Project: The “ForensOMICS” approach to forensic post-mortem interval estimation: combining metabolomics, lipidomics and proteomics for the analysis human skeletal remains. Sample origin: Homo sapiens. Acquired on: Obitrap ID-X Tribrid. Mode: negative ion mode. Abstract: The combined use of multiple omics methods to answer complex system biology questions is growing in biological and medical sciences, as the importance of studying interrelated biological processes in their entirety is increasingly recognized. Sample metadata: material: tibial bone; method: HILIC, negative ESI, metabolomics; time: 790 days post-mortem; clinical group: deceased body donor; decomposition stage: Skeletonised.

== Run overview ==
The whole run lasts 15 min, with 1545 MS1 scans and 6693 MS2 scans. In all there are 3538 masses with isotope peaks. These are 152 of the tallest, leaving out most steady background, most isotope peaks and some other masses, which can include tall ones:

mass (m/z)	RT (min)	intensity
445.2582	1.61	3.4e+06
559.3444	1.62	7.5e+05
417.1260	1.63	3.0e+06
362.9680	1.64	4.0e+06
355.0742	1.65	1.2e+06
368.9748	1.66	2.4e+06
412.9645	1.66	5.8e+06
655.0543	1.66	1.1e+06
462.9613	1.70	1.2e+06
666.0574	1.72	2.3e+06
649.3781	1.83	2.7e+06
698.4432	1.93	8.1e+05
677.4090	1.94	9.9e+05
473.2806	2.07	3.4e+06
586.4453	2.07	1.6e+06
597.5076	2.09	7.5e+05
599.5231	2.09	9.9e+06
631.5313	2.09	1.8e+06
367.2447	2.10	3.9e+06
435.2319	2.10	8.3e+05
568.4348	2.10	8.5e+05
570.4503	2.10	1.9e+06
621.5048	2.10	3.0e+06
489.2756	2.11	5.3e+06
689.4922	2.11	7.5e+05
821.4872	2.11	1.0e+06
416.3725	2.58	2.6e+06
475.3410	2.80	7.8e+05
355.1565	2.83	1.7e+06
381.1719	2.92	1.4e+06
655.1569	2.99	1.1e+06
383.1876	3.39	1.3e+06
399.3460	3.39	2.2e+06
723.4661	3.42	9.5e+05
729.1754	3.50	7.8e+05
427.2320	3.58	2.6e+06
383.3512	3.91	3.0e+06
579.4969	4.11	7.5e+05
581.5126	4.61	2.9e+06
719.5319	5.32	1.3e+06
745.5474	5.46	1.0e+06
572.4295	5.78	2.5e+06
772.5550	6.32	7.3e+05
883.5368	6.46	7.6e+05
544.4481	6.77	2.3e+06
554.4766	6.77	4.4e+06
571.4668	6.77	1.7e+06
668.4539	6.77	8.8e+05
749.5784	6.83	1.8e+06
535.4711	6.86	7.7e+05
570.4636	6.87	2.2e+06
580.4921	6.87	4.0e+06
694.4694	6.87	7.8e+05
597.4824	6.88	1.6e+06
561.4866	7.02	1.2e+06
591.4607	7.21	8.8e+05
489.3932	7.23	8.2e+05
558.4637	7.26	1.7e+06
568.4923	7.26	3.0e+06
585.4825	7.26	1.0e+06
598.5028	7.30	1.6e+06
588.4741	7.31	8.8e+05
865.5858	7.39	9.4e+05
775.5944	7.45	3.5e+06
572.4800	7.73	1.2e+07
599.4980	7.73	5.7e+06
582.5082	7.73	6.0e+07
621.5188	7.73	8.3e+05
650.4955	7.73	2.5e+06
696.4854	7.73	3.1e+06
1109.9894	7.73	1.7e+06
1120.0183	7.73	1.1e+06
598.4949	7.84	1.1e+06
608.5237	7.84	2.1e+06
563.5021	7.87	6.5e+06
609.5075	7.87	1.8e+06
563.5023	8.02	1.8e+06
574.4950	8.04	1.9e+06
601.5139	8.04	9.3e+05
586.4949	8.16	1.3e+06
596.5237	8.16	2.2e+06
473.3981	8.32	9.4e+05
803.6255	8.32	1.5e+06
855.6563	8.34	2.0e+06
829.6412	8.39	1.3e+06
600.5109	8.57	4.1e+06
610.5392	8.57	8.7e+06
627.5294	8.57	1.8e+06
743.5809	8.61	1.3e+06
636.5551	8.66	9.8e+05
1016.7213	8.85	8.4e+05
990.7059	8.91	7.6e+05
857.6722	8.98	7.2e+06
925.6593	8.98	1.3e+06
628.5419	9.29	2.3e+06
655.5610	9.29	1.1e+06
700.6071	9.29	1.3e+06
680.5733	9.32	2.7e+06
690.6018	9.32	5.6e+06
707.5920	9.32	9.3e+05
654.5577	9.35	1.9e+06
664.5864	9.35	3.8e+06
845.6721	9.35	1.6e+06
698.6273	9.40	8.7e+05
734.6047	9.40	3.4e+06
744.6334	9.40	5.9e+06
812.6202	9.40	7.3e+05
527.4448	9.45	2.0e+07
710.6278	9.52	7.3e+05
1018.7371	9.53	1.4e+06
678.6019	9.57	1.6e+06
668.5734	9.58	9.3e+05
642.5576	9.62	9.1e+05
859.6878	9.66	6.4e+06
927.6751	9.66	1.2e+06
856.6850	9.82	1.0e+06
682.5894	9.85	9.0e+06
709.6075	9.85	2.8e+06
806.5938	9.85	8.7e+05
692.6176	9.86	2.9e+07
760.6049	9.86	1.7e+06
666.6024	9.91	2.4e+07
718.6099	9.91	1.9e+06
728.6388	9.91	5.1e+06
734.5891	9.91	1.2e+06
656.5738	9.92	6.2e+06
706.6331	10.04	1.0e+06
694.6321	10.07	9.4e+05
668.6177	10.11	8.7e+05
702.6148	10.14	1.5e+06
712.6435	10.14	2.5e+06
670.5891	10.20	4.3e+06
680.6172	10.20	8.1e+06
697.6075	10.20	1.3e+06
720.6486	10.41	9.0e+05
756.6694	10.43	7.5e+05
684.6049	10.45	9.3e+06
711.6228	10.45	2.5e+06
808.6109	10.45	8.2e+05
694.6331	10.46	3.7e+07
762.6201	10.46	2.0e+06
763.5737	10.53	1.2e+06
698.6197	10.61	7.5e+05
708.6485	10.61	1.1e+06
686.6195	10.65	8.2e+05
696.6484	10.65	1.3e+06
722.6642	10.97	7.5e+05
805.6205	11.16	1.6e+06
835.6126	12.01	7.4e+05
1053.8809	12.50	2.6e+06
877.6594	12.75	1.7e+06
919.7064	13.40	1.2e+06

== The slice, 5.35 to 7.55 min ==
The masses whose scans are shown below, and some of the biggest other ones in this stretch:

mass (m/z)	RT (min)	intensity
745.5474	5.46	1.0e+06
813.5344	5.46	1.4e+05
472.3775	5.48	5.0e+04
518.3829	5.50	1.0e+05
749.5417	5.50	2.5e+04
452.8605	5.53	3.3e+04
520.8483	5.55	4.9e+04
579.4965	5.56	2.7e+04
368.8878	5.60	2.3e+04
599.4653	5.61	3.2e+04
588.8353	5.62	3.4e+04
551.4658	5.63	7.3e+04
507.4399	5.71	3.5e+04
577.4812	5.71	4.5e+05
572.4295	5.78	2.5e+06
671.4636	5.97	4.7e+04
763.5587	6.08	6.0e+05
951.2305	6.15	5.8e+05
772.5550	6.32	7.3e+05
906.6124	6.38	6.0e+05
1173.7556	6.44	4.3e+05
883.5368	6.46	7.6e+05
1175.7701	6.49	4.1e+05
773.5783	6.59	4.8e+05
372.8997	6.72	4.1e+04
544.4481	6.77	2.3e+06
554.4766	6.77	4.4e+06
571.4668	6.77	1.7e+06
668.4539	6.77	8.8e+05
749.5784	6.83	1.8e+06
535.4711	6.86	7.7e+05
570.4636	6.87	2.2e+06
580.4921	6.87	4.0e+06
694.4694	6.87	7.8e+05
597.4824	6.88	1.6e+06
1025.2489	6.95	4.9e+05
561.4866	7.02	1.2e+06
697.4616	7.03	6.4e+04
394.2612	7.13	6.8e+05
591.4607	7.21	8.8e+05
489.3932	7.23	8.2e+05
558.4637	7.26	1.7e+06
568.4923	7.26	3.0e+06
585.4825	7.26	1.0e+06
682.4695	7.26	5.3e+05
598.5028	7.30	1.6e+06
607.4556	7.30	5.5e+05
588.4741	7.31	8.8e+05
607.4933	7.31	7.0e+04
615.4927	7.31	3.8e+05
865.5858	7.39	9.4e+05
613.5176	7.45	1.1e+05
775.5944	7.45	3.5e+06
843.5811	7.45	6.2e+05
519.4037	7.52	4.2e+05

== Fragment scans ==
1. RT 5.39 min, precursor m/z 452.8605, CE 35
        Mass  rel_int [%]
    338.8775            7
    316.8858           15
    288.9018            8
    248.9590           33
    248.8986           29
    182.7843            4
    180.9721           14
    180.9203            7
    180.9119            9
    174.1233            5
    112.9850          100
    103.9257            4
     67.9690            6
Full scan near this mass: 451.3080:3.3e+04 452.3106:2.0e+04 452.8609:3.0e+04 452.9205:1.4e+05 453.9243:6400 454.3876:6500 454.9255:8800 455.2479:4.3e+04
Likely inorganic or metal-containing ion. The spectrum may be mixed.

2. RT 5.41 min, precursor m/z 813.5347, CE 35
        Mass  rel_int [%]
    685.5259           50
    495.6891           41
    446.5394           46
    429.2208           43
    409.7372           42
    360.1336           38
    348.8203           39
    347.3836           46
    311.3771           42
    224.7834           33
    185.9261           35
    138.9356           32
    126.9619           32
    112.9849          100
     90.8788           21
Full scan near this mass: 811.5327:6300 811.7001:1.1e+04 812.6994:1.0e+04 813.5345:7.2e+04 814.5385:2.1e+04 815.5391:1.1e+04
Ion formula C41H79N2NaO10P-; adduct and structure open. Another ion of the same compound would help confirm this. Some main peaks are unassigned, so the spectrum may be mixed.

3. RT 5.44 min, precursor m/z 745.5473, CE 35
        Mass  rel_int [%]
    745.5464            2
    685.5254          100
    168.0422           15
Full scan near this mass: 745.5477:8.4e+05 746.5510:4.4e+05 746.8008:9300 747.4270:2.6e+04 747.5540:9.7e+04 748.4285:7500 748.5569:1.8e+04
[M+HCOO]- of SM 34:2;O2, C39H77N2O6P.
Fragment ions:
m/z 168.0422 C4H11NO4P-
m/z 685.5254 C38H74N2O6P- (loss of C2H4O2)
m/z 745.5464 C40H78N2O8P- precursor

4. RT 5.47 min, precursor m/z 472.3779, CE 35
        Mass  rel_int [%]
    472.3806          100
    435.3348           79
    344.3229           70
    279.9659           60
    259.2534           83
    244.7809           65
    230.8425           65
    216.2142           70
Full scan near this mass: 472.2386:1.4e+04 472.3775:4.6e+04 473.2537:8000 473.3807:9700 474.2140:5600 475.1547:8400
Tentative composition C30H50NO3-. Another ion of the same compound would help confirm this. Some main peaks are unassigned, so the spectrum may be mixed.

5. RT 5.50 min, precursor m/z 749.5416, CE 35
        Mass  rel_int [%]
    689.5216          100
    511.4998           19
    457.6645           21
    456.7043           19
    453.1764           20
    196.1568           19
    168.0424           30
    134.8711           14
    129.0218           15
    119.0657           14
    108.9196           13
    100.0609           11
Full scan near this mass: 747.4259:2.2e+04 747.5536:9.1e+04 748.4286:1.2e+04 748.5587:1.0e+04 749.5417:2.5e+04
Tentatively the lipid SM 32:1;O3 (C37H75N2O7P, [M+CH3COO]-). This scan alone may not settle the call.
Fragment ions:
m/z 168.0424 C4H11NO4P-
m/z 689.5216 C37H74N2O7P- (loss of C2H4O2)

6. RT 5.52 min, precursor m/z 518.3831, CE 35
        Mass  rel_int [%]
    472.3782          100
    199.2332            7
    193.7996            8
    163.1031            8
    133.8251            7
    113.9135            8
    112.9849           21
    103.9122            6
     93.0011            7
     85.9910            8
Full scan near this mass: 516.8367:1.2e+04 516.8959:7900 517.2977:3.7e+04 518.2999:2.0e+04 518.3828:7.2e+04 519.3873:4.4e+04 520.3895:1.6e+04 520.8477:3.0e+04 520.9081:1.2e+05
Tentative composition C31H52NO5-. This scan alone may not settle the call.
Fragment ions:
m/z 472.3782 C30H50NO3- (loss of CH2O2)

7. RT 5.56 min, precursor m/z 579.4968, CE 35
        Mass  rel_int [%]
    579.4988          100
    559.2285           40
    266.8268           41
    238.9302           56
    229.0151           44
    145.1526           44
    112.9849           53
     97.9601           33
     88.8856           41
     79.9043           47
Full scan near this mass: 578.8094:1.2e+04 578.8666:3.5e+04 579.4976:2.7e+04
Ion formula C36H67O5-; adduct and structure open. This scan alone may not settle the call. Some main peaks are unassigned, so the spectrum may be mixed. The spectrum may be mixed.

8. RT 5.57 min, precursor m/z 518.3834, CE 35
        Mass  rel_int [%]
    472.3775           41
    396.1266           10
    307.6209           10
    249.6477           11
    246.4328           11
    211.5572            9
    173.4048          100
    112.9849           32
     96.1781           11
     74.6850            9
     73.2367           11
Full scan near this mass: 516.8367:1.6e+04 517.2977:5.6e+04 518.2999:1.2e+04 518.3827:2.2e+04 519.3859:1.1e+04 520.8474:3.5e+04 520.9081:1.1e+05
Tentative composition C31H52NO5-. Some main peaks are unassigned, so the spectrum may be mixed.

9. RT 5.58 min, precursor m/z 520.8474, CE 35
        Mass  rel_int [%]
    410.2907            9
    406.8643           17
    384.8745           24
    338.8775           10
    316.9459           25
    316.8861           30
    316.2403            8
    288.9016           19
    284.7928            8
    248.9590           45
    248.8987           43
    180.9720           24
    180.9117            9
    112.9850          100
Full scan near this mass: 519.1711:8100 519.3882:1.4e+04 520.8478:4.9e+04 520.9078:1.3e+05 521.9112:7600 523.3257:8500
Likely inorganic or metal-containing ion. The spectrum may be mixed.

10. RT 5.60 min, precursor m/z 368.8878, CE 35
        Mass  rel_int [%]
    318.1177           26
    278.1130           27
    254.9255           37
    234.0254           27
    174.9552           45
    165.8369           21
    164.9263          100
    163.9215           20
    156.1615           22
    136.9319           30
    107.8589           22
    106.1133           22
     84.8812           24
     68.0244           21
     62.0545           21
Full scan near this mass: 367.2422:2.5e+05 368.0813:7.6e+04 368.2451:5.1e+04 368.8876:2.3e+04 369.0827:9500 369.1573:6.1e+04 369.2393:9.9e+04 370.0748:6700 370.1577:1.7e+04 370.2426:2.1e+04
Likely inorganic or metal-containing ion. This scan alone may not settle the call. The spectrum may be mixed.

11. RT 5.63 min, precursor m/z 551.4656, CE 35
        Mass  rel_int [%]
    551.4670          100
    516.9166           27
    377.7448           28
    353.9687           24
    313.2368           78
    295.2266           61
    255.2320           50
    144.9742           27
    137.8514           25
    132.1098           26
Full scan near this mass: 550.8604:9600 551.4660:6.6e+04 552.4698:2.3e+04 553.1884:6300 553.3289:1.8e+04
Tentative composition C34H63O5-.
Fragment ions:
m/z 255.2320 C16H31O2-
m/z 295.2266 C18H31O3-
m/z 313.2368 C18H33O4-
m/z 551.4670 C34H63O5- precursor

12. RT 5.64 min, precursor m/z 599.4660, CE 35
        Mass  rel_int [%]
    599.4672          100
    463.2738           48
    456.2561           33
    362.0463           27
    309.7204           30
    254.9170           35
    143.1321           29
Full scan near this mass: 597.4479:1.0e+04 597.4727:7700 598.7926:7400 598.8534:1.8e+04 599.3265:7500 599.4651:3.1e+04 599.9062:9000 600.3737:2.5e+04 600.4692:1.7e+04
Ion formula C36H64NaO5-; adduct and structure open. Another ion of the same compound would help confirm this. Some main peaks are unassigned, so the spectrum may be mixed. The spectrum may be mixed.

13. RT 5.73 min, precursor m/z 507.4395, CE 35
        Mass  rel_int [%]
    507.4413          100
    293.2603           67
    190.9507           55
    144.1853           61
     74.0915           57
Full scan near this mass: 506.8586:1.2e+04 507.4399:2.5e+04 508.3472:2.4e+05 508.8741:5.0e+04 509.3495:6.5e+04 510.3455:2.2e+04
Ion formula C32H59O4-; adduct and structure open. This scan alone may not settle the call. Some main peaks are unassigned, so the spectrum may be mixed.

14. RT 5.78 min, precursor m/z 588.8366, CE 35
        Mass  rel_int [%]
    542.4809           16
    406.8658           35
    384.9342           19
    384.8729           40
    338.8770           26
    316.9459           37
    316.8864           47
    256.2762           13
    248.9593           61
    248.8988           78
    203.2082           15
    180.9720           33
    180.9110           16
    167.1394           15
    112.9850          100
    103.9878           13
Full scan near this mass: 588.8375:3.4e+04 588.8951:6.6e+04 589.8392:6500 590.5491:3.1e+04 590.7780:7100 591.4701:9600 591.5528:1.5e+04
Likely inorganic or metal-containing ion. The spectrum may be mixed.

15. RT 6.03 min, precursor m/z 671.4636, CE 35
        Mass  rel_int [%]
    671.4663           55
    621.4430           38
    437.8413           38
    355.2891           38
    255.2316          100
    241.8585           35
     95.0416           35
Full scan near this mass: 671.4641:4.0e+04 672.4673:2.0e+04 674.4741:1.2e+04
Ion formula C37H68O8P-; adduct and structure open. This scan alone may not settle the call.

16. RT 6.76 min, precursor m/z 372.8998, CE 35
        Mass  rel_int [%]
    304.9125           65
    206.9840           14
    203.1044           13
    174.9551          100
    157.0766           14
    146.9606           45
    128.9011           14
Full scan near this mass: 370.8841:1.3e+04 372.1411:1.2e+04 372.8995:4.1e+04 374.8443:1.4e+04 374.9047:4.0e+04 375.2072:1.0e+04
Likely inorganic or metal-containing ion.

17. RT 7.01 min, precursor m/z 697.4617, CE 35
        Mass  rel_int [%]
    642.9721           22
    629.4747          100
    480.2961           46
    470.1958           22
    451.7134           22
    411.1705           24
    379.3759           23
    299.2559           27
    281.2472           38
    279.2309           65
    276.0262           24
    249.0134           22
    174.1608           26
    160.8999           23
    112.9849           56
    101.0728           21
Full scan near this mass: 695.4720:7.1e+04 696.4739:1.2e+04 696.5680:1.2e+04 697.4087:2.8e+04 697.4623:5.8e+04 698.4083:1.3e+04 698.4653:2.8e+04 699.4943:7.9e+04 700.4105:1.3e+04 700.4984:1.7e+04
Not annotated.

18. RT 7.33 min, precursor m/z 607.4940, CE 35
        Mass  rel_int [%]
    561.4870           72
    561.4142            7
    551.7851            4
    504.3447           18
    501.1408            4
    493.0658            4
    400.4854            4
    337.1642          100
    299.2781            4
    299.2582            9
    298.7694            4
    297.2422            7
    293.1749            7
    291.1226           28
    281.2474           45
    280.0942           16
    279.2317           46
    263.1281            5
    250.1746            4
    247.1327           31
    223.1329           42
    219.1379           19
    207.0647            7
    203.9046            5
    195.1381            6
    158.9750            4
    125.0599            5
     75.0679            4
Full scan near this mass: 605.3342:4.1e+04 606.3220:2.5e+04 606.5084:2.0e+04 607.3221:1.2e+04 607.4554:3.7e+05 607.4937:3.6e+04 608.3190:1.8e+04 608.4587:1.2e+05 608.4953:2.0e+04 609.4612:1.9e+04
Ion formula C37H67O6-; adduct and structure open. Class: Fatty Acyls. The spectrum may be mixed.
Fragment ions:
m/z 125.0599 C7H9O2-
m/z 195.1381 C12H19O2-
m/z 207.0647 C11H11O4-
m/z 219.1379 C14H19O2-
m/z 223.1329 C13H19O3-
m/z 247.1327 C15H19O3-
m/z 263.1281 C15H19O4-
m/z 279.2317 C18H31O2-
m/z 281.2474 C18H33O2-
m/z 293.1749 C17H25O4-
m/z 297.2422 C18H33O3-
m/z 299.2582 C18H35O3-
m/z 561.4870 C36H65O4- (loss of CH2O2)

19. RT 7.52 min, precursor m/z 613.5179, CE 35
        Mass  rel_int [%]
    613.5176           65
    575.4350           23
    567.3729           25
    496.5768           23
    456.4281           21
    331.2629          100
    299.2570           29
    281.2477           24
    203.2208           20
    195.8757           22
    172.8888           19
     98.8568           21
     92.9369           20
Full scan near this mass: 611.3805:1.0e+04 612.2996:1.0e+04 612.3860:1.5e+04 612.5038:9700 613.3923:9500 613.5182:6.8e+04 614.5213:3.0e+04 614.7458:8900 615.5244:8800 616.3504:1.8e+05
C40H69O4-; most likely C40H70O4 as [M-H]-. No structure assigned.
Fragment ions:
m/z 281.2477 C18H33O2-
m/z 299.2570 C18H35O3-
m/z 331.2629 C22H35O2-
m/z 613.5176 C40H69O4- precursor
Possible structures for C40H70O4 [M-H]- (probability):
CCC=CCC=CCC=CCC=CCCCCCCCCC(=O)OC(CCCCCCCCC)CCCCCCCC(=O)O 0.14
CCCCCC=CCC=CCC=CCC=CCCCCCC(=O)OC(CCCCCCCCCCCCCCC)CC(=O)O 0.10
12-hydroxy stearic acid-C22:4, CCCCCC=CCC=CCC=CCC=CCCCCCC(=O)OC(CCCCCC)CCCCCCCCCCC(=O)O 0.06
CCCCCC=CCC=CCC=CCC=CCCCCCC(=O)OC(CCCCCCCCCC)CCCCCCC(=O)O 0.06
CCCCCC=CCC=CCC=CCC=CCCCCCC(=O)OC(CCCCC)CCCCCCCCCCCC(=O)O 0.06
none of these 0.58

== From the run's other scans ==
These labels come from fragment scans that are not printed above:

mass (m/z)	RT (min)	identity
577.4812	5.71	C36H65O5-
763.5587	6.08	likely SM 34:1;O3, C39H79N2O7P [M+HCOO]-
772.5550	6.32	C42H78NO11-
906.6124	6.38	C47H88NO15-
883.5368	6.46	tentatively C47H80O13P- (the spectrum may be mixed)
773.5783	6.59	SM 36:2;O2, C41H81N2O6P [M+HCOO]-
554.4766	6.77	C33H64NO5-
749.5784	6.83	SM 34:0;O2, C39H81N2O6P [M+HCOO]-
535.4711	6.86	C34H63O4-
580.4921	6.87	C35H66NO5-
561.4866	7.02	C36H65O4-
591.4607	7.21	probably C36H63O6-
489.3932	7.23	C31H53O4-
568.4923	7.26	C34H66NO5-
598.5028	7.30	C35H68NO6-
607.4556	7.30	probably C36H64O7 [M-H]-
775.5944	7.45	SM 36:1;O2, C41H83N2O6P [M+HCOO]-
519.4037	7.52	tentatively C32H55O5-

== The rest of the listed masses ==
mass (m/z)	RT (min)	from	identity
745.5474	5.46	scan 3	SM 34:2;O2, C39H77N2O6P [M+HCOO]-
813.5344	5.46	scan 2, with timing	probably [M+HCOO+HCOONa]- of the molecule that gives 745.5474 (SM 34:2;O2)
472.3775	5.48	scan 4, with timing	C30H50NO3-, probably an in-source fragment of the molecule that gives 518.3829 (tentatively C31H52NO5-)
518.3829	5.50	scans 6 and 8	tentatively C31H52NO5-
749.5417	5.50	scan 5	tentatively SM 32:1;O3, C37H75N2O7P [M+CH3COO]-
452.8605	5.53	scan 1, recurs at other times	probably an inorganic or metal-containing ion (perhaps background, or a peak's tail)
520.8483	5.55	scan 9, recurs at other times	probably an inorganic or metal-containing ion (perhaps background, or a peak's tail)
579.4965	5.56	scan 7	probably C36H67O5- (the spectrum may be mixed)
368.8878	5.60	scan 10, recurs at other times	probably an inorganic or metal-containing ion (perhaps background, or a peak's tail)
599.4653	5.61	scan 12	probably C36H64NaO5- (the spectrum may be mixed)
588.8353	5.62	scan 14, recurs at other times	probably an inorganic or metal-containing ion (perhaps background, or a peak's tail)
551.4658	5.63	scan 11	tentatively C34H63O5-
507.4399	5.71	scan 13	probably C32H59O4- (the spectrum may be mixed)
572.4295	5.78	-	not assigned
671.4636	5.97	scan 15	probably C37H68O8P-
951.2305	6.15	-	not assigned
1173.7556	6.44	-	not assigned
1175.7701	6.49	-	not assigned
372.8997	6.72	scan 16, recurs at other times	probably an inorganic or metal-containing ion (perhaps background, or a peak's tail)
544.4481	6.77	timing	probably [M+Cl]- of the molecule that gives 554.4766 (C32H63NO3)
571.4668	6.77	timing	probably [M+NO3]- of the molecule that gives 554.4766 (C32H63NO3)
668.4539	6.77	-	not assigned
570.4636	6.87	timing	probably [M+Cl]- of the molecule that gives 580.4921 (C34H65NO3)
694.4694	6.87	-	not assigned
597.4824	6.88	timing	probably [M+NO3]- of the molecule that gives 580.4921 (C34H65NO3)
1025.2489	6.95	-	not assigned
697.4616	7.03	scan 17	not assigned
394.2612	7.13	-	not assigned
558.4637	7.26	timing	probably [M+Cl]- of the molecule that gives 568.4923 (C33H65NO3)
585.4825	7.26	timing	probably [M+NO3]- of the molecule that gives 568.4923 (C33H65NO3)
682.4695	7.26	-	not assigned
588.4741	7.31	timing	probably [M+Cl]- of the molecule that gives 598.5028 (C34H67NO4)
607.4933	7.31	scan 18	C37H67O6- (the spectrum may be mixed)
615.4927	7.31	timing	probably [M+NO3]- of the molecule that gives 598.5028 (C34H67NO4)
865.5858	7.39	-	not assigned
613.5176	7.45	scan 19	probably C40H70O4 [M-H]-
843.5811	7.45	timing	probably [M+HCOO+HCOONa]- of the molecule that gives 775.5944 (SM 36:1;O2)

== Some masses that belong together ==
- At 5.46 min, 2 masses probably come from one molecule, SM 34:2;O2 (C39H77N2O6P): 745.5474 [M+HCOO]- and 813.5344 [M+HCOO+HCOONa]-.
- At 6.77 min, 3 masses probably come from one molecule, C32H63NO3: 554.4766 [M+HCOO]-, 544.4481 [M+Cl]- and 571.4668 [M+NO3]-.
- At 6.87 min, 3 masses probably come from one molecule, C34H65NO3: 580.4921 [M+HCOO]-, 570.4636 [M+Cl]- and 597.4824 [M+NO3]-.
- At 7.26 min, 3 masses probably come from one molecule, C33H65NO3: 568.4923 [M+HCOO]-, 558.4637 [M+Cl]- and 585.4825 [M+NO3]-.
- At 7.30 min, 3 masses probably come from one molecule, C34H67NO4: 598.5028 [M+HCOO]-, 588.4741 [M+Cl]- and 615.4927 [M+NO3]-.
- At 7.45 min, 2 masses probably come from one molecule, SM 36:1;O2 (C41H83N2O6P): 775.5944 [M+HCOO]- and 843.5811 [M+HCOO+HCOONa]-.